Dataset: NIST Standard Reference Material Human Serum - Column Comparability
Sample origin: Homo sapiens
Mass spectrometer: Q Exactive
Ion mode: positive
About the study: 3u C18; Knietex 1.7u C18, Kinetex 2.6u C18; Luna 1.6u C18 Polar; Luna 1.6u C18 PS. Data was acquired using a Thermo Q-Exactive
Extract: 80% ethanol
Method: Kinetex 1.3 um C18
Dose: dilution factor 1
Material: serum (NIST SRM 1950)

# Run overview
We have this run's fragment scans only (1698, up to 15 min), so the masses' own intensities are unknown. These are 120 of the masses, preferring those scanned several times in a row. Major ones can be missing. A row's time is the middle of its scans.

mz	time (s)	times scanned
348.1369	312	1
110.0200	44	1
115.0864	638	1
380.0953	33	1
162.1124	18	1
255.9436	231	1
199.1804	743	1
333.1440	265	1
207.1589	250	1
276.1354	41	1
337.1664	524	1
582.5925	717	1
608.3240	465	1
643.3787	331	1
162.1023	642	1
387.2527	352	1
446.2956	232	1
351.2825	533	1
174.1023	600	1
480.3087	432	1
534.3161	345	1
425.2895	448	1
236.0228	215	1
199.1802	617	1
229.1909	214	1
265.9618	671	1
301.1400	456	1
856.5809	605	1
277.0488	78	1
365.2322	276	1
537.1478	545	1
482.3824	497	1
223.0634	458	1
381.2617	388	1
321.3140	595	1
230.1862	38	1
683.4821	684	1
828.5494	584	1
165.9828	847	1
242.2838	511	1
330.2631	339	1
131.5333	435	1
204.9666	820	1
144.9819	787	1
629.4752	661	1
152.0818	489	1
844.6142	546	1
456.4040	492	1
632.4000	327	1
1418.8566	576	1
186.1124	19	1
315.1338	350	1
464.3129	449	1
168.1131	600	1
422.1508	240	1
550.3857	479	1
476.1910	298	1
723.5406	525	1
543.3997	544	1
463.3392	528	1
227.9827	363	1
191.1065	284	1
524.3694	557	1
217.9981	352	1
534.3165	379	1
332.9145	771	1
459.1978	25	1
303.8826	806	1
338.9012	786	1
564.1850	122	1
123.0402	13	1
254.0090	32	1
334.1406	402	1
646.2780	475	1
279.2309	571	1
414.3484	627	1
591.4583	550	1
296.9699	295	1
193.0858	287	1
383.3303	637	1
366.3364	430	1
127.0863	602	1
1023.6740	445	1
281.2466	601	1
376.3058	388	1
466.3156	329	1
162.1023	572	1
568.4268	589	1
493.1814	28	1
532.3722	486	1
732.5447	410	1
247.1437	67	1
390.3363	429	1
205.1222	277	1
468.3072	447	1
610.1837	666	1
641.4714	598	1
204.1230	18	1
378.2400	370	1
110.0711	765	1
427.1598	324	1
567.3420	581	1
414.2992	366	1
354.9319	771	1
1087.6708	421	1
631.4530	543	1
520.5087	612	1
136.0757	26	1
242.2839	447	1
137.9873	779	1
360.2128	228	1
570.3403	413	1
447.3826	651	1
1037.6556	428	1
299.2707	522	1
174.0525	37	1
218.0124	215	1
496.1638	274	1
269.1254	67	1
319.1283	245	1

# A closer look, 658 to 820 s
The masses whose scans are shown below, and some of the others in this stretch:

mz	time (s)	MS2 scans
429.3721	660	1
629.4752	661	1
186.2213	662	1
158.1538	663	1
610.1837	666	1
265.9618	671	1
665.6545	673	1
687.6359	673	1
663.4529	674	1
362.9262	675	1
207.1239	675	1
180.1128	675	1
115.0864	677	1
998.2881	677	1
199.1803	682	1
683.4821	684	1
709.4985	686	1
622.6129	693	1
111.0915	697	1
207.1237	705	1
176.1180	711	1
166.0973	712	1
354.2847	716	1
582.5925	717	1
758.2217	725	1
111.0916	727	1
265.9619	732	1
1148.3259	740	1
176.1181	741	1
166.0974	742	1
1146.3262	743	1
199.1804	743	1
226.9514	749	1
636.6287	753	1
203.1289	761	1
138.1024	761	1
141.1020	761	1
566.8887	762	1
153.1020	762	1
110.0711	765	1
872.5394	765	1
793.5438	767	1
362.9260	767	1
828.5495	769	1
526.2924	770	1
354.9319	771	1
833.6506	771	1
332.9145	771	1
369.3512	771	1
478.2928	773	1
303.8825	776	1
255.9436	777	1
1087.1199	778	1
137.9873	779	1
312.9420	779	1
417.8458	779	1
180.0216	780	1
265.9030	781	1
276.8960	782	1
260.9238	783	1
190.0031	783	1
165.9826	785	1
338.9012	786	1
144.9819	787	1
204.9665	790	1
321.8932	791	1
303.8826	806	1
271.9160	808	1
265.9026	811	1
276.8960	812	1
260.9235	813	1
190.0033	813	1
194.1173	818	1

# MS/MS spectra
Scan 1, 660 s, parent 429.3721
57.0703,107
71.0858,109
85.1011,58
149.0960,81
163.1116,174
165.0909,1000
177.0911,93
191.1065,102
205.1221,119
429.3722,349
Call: Ion formula C29H49O2+; adduct and structure open. Class: Prenol lipids.
Candidates, with the chance of each: Cc1c(C)c2c(c(C)c1O)C=CC(C)(CCCC(C)CCCC(C)CCCC(C)C)O2 as [M+H]+, p=12%; Tocopherylquinone, CC1=C(C)C(=O)C(CCC(C)(O)CCCC(C)CCCC(C)CCCC(C)C)=C(C)C1=O as [M+H-H2O]+, p=9%; Cc1c(C)c2c(c(C)c1O)CCC(C)(CCCC(C)CCCC(C)CCCC(C)(C)O)O2 as [M+H-H2O]+, p=4%; 13-hydroxy-alpha-tocopherol, Cc1c(C)c2c(c(C)c1O)CCC(C)(CCCC(C)CCCC(C)CCCC(C)CO)O2 as [M+H-H2O]+, p=3%; not listed, p=72%
Fragment ions: 429.3722 = C29H49O2+ precursor; 205.1221 = C13H17O2+; 191.1065 = C12H15O2+; 177.0911 = C11H13O2+; 165.0909 = C10H13O2+; 163.1116 = C11H15O+; 149.0960 = C10H13O+; 85.1011 = C6H13+; 71.0858 = C5H11+; 57.0703 = C4H9+

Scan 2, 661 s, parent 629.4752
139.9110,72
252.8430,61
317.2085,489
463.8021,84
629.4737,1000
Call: Tentative composition C37H66NaO6+. Class: Glycerolipids.
Fragment ions: 629.4737 = C37H66NaO6+ precursor; 317.2085 = C18H30NaO3+

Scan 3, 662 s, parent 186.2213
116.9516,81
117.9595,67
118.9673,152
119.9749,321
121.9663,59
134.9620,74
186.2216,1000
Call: Tentative composition C12H28N+. This spectrum alone may not be enough to confirm it.

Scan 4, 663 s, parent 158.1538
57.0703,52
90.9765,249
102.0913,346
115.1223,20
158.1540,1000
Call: Ion C9H20NO+, likely [M+H]+ of C9H19NO; structure open.
Candidates for C9H19NO [M+H]+, with the chance of each: 3-methyl-N-(2-methylpropyl)butanamide, CC(C)CNC(=O)CC(C)C, p=4%; N,N-dibutylformamide, CCCCN(C=O)CCCC, p=4%; N-(2-methylpropyl)pentanamide, CCCCC(=O)NCC(C)C, p=4%; not listed, p=88%
Fragment ions: 158.1540 = C9H20NO+ precursor; 102.0913 = C5H12NO+ (loss of C4H8); 57.0703 = C4H9+

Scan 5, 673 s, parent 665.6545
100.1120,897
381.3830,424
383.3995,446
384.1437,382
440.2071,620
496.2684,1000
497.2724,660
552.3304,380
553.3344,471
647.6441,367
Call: Ion C42H85N2O3+, likely [M+H]+ of C42H84N2O3; structure open. Much of the strong signal is not assigned to this ion.

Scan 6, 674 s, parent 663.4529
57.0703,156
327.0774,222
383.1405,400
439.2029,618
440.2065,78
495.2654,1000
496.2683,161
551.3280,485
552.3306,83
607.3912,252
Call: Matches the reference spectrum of Tris(2,4-di-tert-butylphenyl)phosphate. Formula C42H63O4P, ion [M+H]+, structure CC(C)(C)c1ccc(OP(=O)(Oc2ccc(C(C)(C)C)cc2C(C)(C)C)Oc2ccc(C(C)(C)C)cc2C(C)(C)C)c(C(C)(C)C)c1.
Fragment ions: 607.3912 = C38H56O4P+ (loss of C4H8); 551.3280 = C34H48O4P+; 495.2654 = C30H40O4P+; 439.2029 = C26H32O4P+; 383.1405 = C22H24O4P+; 327.0774 = C18H16O4P+

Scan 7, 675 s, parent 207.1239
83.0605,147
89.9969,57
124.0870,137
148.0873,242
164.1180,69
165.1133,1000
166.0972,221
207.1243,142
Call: Ion C10H15N4O+, likely [M+H]+ of C10H14N4O; structure open.
Fragment ions: 207.1243 = C10H15N4O+ precursor; 166.0972 = C8H12N3O+ (loss of C2H3N); 165.1133 = C8H13N4+ (loss of C2H2O); 164.1180 = C9H14N3+ (loss of HNCO); 148.0873 = C8H10N3+ (loss of C2H5NO); 124.0870 = C6H10N3+ (loss of C4H5NO); 83.0605 = C4H7N2+

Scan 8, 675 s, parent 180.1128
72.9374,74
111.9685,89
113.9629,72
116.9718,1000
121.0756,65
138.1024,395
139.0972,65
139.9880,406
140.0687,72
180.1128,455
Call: Tentative composition C9H14N3O+. This ion alone may not settle the call. Much of the strong signal is not assigned to this ion.

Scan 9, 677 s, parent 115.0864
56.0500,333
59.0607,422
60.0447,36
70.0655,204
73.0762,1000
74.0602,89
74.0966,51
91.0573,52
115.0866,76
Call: Ion C5H11N2O+, likely [M+H]+ of C5H10N2O; structure open.
Candidates for C5H10N2O [M+H]+, with the chance of each: N-ethanimidoyl-N-methylacetamide, CC(=N)N(C)C(C)=O, p=6%; N-(1-aminopropylidene)acetamide, CCC(N)=NC(C)=O, p=5%; not listed, p=89%
Fragment ions: 115.0866 = C5H11N2O+ precursor; 74.0602 = C3H8NO+ (loss of C2H3N); 73.0762 = C3H9N2+ (loss of C2H2O); 70.0655 = C4H8N+ (loss of CH3NO); 59.0607 = C2H7N2+ (loss of C3H4O); 56.0500 = C3H6N+ (loss of C2H5NO)

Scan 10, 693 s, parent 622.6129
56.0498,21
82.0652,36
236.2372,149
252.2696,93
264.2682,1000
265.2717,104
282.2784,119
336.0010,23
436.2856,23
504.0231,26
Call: Level 3: Cer 18:1;O2/22:0 | C40H79NO3 | [M+H]+.
Fragment ions: 282.2784 = C18H36NO+; 264.2682 = C18H34N+; 252.2696 = C17H34N+; 236.2372 = C16H30N+

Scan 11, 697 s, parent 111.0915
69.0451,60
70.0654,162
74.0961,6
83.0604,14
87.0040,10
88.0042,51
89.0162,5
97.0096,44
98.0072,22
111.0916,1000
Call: Ion formula C6H11N2+; adduct and structure open.
Fragment ions: 111.0916 = C6H11N2+ precursor; 83.0604 = C4H7N2+ (loss of C2H4); 70.0654 = C4H8N+ (loss of C2H3N); 69.0451 = C3H5N2+ (loss of C3H6)

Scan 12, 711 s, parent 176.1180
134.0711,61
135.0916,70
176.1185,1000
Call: Ion formula C10H14N3+; adduct and structure open.
Fragment ions: 176.1185 = C10H14N3+ precursor; 135.0916 = C8H11N2+ (loss of C2H3N); 134.0711 = C7H8N3+ (loss of C3H6)

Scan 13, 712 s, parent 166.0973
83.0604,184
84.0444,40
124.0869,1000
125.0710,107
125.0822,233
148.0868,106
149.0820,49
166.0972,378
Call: Ion C8H12N3O+, likely [M+H]+ of C8H11N3O; structure open.
Candidates for C8H11N3O [M+H]+, with the chance of each: N-(2,5-dimethylpyrimidin-4-yl)acetamide, CC(=O)Nc1nc(C)ncc1C (in silico), p=9%; CC(=O)Nc1cnc(C)nc1C (in silico), p=4%; CC(=O)Nc1nc(C)cnc1C (in silico), p=4%; not listed, p=83%
Fragment ions: 166.0972 = C8H12N3O+ precursor; 148.0868 = C8H10N3+ (loss of H2O); 125.0710 = C6H9N2O+ (loss of C2H3N); 124.0869 = C6H10N3+ (loss of C2H2O); 84.0444 = C4H6NO+ (loss of C4H6N2); 83.0604 = C4H7N2+ (loss of C4H5NO)

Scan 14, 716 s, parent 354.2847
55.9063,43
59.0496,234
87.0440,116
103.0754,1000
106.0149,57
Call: Ion C17H40NO6+, likely [M+NH4]+ of C17H36O6; structure open. Class: Organooxygen compounds.
Candidates for C17H36O6 [M+NH4]+, with the chance of each: CCCCOCCOCCOCOCCOCCOCCCC, p=24%; not listed, p=76%
Fragment ions: 103.0754 = C5H11O2+; 87.0440 = C4H7O2+; 59.0496 = C3H7O+

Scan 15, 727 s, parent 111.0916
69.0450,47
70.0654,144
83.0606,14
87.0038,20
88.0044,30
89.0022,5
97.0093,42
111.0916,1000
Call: Ion formula C6H11N2+; adduct and structure open.
Fragment ions: 111.0916 = C6H11N2+ precursor; 83.0606 = C4H7N2+ (loss of C2H4); 70.0654 = C4H8N+ (loss of C2H3N); 69.0450 = C3H5N2+ (loss of C3H6)

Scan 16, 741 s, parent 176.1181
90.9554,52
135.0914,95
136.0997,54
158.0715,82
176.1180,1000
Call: Ion formula C10H14N3+; adduct and structure open.
Fragment ions: 176.1180 = C10H14N3+ precursor; 136.0997 = C8H12N2+•; 135.0914 = C8H11N2+ (loss of C2H3N)

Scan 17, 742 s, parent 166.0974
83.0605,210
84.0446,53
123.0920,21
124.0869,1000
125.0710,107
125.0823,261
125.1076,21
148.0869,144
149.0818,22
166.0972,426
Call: Ion C8H12N3O+, likely [M+H]+ of C8H11N3O; structure open.
Candidates for C8H11N3O [M+H]+, with the chance of each: N-(2,5-dimethylpyrimidin-4-yl)acetamide, CC(=O)Nc1nc(C)ncc1C (in silico), p=9%; CC(=O)Nc1cnc(C)nc1C (in silico), p=4%; CC(=O)Nc1nc(C)cnc1C (in silico), p=4%; not listed, p=83%
Fragment ions: 166.0972 = C8H12N3O+ precursor; 148.0869 = C8H10N3+ (loss of H2O); 125.0710 = C6H9N2O+ (loss of C2H3N); 124.0869 = C6H10N3+ (loss of C2H2O); 84.0446 = C4H6NO+ (loss of C4H6N2); 83.0605 = C4H7N2+ (loss of C4H5NO)

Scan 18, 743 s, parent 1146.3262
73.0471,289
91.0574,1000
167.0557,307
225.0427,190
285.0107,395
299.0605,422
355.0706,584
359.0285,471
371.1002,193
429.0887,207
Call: Likely siloxane background ion.

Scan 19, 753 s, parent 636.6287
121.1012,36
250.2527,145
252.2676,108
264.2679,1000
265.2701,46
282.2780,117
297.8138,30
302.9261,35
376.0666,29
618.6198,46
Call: Fragments are those of a ceramide. Mass fits Cer 18:1;O2/23:0, C41H81NO3, as [M+H]+.
Fragment ions: 618.6198 = C41H80NO2+ (loss of H2O); 282.2780 = C18H36NO+; 264.2679 = C18H34N+; 252.2676 = C17H34N+; 250.2527 = C17H32N+

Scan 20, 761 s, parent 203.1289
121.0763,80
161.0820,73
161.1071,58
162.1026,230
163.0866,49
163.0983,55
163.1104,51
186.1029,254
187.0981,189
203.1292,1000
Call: Ion formula C11H15N4+; adduct and structure open.
Fragment ions: 203.1292 = C11H15N4+ precursor; 187.0981 = C10H11N4+ (loss of CH4); 186.1029 = C11H12N3+ (loss of NH3); 163.1104 = C9H13N3+•; 163.0983 = C8H11N4+ (loss of C3H4); 162.1026 = C9H12N3+ (loss of C2H3N); 161.1071 = C10H13N2+ (loss of CH2N2); 161.0820 = C8H9N4+ (loss of C3H6); 121.0763 = C7H9N2+ (loss of C4H6N2)

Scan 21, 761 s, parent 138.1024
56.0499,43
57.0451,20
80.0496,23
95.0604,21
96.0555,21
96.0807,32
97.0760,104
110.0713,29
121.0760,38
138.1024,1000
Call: Ion formula C7H12N3+; adduct and structure open.
Fragment ions: 138.1024 = C7H12N3+ precursor; 121.0760 = C7H9N2+ (loss of NH3); 110.0713 = C5H8N3+ (loss of C2H4); 97.0760 = C5H9N2+ (loss of C2H3N); 96.0807 = C6H10N+ (loss of CH2N2); 96.0555 = C4H6N3+ (loss of C3H6); 95.0604 = C5H7N2+ (loss of C2H5N); 80.0496 = C5H6N+ (loss of C2H6N2); 57.0451 = C2H5N2+ (loss of C5H7N); 56.0499 = C3H6N+ (loss of C4H6N2)

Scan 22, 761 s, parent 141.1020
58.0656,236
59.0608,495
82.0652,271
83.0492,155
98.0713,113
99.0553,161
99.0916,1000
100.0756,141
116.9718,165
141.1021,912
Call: Ion formula C7H13N2O+; adduct and structure open.
Fragment ions: 141.1021 = C7H13N2O+ precursor; 100.0756 = C5H10NO+ (loss of C2H3N); 99.0916 = C5H11N2+ (loss of C2H2O); 99.0553 = C4H7N2O+ (loss of C3H6); 83.0492 = C5H7O+ (loss of C2H6N2); 82.0652 = C5H8N+ (loss of C2H5NO); 59.0608 = C2H7N2+ (loss of C5H6O); 58.0656 = C3H8N+ (loss of C4H5NO)

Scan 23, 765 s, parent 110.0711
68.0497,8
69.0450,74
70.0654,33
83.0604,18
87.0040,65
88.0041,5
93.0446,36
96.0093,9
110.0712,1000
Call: Ion formula C5H8N3+; adduct and structure open.
Fragment ions: 110.0712 = C5H8N3+ precursor; 93.0446 = C5H5N2+ (loss of NH3); 83.0604 = C4H7N2+ (loss of HCN); 70.0654 = C4H8N+ (loss of CN2); 69.0450 = C3H5N2+ (loss of C2H3N); 68.0497 = C4H6N+ (loss of CH2N2)

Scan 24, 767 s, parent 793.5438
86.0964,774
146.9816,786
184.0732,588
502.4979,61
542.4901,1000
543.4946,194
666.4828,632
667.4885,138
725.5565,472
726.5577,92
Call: Small ions: 86.0964 C5H12N+.

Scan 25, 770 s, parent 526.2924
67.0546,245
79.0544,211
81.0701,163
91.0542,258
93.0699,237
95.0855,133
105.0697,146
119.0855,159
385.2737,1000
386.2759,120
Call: LPE 22:6, C27H44NO7P, [M+H]+; lysophosphatidylethanolamine by its class-specific fragments.
Fragment ions: 385.2737 = C25H37O3+; 119.0855 = C9H11+; 105.0697 = C8H9+; 95.0855 = C7H11+; 93.0699 = C7H9+; 91.0542 = C7H7+; 81.0701 = C6H9+; 79.0544 = C6H7+; 67.0546 = C5H7+

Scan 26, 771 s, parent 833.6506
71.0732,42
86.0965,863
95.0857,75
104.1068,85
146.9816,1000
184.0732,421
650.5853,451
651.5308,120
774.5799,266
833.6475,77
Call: Ion C47H91N2NaO6P+, likely [M+Na]+ of C47H91N2O6P; structure open. Class: Sphingolipids.
Fragment ions: 833.6475 = C47H91N2NaO6P+ precursor; 774.5799 = C44H82NNaO6P+ (loss of C3H9N); 146.9816 = C2H5NaO4P+; 104.1068 = C5H14NO+; 95.0857 = C7H11+; 86.0965 = C5H12N+

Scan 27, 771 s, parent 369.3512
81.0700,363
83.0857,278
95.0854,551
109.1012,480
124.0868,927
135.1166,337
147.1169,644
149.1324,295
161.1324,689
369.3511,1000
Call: Ion formula C27H45+; adduct and structure open. Class: Steroids and steroid derivatives.
Candidates, with the chance of each: Cholestan-3-One, CC(C)CCCC(C)C1CCC2C3CCC4CC(=O)CCC4(C)C3CCC12C as [M+H-H2O]+, p=18%; 5-beta-cholestan-3-beta,6-beta-diol, CC(C)CCCC(C)C1CCC2C3CC(O)C4CC(O)CCC4(C)C3CCC12C as [M+H-2H2O]+, p=7%; 5beta-cholestane-3alpha,7alpha-diol, CC(C)CCCC(C)C1CCC2C3C(O)CC4CC(O)CCC4(C)C3CCC12C as [M+H-2H2O]+, p=6%; 5alpha-Hydroxycholesterol, CC(C)CCCC(C)C1CCC2C3CCC4(O)CC(O)CCC4(C)C3CCC12C as [M+H-2H2O]+, p=6%; CC(C)CCCC(C)C1CCC2C3CCC4CC(O)CC(O)C4(C)C3CCC12C as [M+H-2H2O]+, p=5%; not listed, p=58%
Fragment ions: 369.3511 = C27H45+ precursor; 161.1324 = C12H17+; 149.1324 = C11H17+; 147.1169 = C11H15+; 135.1166 = C10H15+; 109.1012 = C8H13+; 95.0854 = C7H11+; 83.0857 = C6H11+; 81.0700 = C6H9+

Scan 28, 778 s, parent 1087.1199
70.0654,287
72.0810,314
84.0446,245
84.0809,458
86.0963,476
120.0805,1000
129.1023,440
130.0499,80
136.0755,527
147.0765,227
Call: Small ions: 147.0765 C5H11N2O3+, 136.0755 C8H10NO+, 130.0499 C5H8NO3+, 129.1023 C6H13N2O+, 120.0805 C8H10N+, 86.0963 C5H12N+, 84.0809 C5H10N+, 84.0446 C4H6NO+, 72.0810 C4H10N+, 70.0654 C4H8N+. Possible markers: 136.0755 (tyrosine immonium), 120.0805 (phenylalanine immonium), 86.0963 (leucine or isoleucine immonium).

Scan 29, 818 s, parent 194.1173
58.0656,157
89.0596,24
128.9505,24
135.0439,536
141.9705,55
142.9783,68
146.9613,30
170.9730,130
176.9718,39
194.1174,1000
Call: Ion formula C11H16NO2+; adduct and structure open.
Candidates, with the chance of each: 4-[2-(methylamino)propyl]benzoic acid, CNC(C)Cc1ccc(C(=O)O)cc1 as [M+H]+, p=6%; 3,4-Methylenedioxy-N-methylamphetamine (MDMA), CNC(C)Cc1ccc2c(c1)OCO2 as [M+H]+, p=6%; (4-carboxyphenyl)methyl-trimethylazanium, C[N+](C)(C)Cc1ccc(C(=O)O)cc1 as [M]+, p=5%; not listed, p=83%
Fragment ions: 194.1174 = C11H16NO2+ precursor; 135.0439 = C8H7O2+ (loss of C3H9N); 58.0656 = C3H8N+

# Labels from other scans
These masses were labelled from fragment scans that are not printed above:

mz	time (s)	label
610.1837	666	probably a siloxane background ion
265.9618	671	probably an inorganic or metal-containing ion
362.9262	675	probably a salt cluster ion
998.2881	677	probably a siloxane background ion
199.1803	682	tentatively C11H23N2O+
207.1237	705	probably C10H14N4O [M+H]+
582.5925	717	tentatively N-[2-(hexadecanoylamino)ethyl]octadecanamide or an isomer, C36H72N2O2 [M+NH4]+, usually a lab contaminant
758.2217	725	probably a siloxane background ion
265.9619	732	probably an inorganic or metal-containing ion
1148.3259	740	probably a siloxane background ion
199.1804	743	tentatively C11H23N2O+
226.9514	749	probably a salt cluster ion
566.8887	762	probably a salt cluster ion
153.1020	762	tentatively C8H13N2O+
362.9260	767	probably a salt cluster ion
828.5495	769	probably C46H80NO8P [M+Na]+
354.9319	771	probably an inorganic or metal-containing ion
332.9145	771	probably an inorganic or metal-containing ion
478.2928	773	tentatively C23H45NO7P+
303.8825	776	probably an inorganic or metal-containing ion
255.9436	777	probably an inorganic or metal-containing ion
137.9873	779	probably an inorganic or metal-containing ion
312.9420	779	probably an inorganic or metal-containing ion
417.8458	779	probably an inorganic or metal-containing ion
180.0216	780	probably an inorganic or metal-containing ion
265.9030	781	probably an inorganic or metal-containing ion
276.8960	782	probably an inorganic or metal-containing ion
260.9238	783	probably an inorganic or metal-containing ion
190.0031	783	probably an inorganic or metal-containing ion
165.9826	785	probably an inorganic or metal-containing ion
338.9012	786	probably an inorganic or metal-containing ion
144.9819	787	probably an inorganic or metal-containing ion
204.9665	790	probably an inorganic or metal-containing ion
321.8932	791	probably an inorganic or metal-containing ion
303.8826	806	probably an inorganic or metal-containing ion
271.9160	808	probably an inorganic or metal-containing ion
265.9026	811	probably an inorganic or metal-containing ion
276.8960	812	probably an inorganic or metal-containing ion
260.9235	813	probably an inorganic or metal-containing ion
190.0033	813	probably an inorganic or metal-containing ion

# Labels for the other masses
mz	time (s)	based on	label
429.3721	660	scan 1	C29H49O2+
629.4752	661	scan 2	tentatively C37H66NaO6+
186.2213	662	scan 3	tentatively C12H28N+
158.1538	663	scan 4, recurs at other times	probably C9H19NO [M+H]+ (perhaps background, or a peak's tail)
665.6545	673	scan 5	probably C42H84N2O3 [M+H]+ (the spectrum may be mixed)
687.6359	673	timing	probably [M+Na]+ of the molecule that gives 665.6545 (C42H84N2O3)
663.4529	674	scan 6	putatively Tris(2,4-di-tert-butylphenyl)phosphate, C42H63O4P [M+H]+, usually a lab contaminant
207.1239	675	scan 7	probably C10H14N4O [M+H]+
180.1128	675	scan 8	tentatively C9H14N3O+ (the spectrum may be mixed)
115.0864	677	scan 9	probably C5H10N2O [M+H]+
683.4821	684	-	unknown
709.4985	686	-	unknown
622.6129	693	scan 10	Cer 18:1;O2/22:0, C40H79NO3 [M+H]+
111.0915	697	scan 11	C6H11N2+
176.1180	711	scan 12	C10H14N3+
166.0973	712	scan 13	probably C8H11N3O [M+H]+
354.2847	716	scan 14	probably C17H36O6 [M+NH4]+
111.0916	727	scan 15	C6H11N2+
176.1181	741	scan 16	C10H14N3+
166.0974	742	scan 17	probably C8H11N3O [M+H]+
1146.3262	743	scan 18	probably a siloxane background ion
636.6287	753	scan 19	Cer 18:1;O2/23:0, C41H81NO3 [M+H]+
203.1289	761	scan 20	C11H15N4+
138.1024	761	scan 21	C7H12N3+
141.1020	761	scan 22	C7H13N2O+
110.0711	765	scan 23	C5H8N3+
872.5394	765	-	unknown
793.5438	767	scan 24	unknown
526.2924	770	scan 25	LPE 22:6, C27H44NO7P [M+H]+
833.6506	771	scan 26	probably C47H91N2O6P [M+Na]+
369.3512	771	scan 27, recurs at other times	C27H45+ (perhaps background, or a peak's tail)
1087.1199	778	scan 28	unknown
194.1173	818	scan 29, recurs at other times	C11H16NO2+ (perhaps background, or a peak's tail)

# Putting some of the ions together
- At 673 s, 2 masses probably come from one molecule, C42H84N2O3: 665.6545 [M+H]+ and 687.6359 [M+Na]+.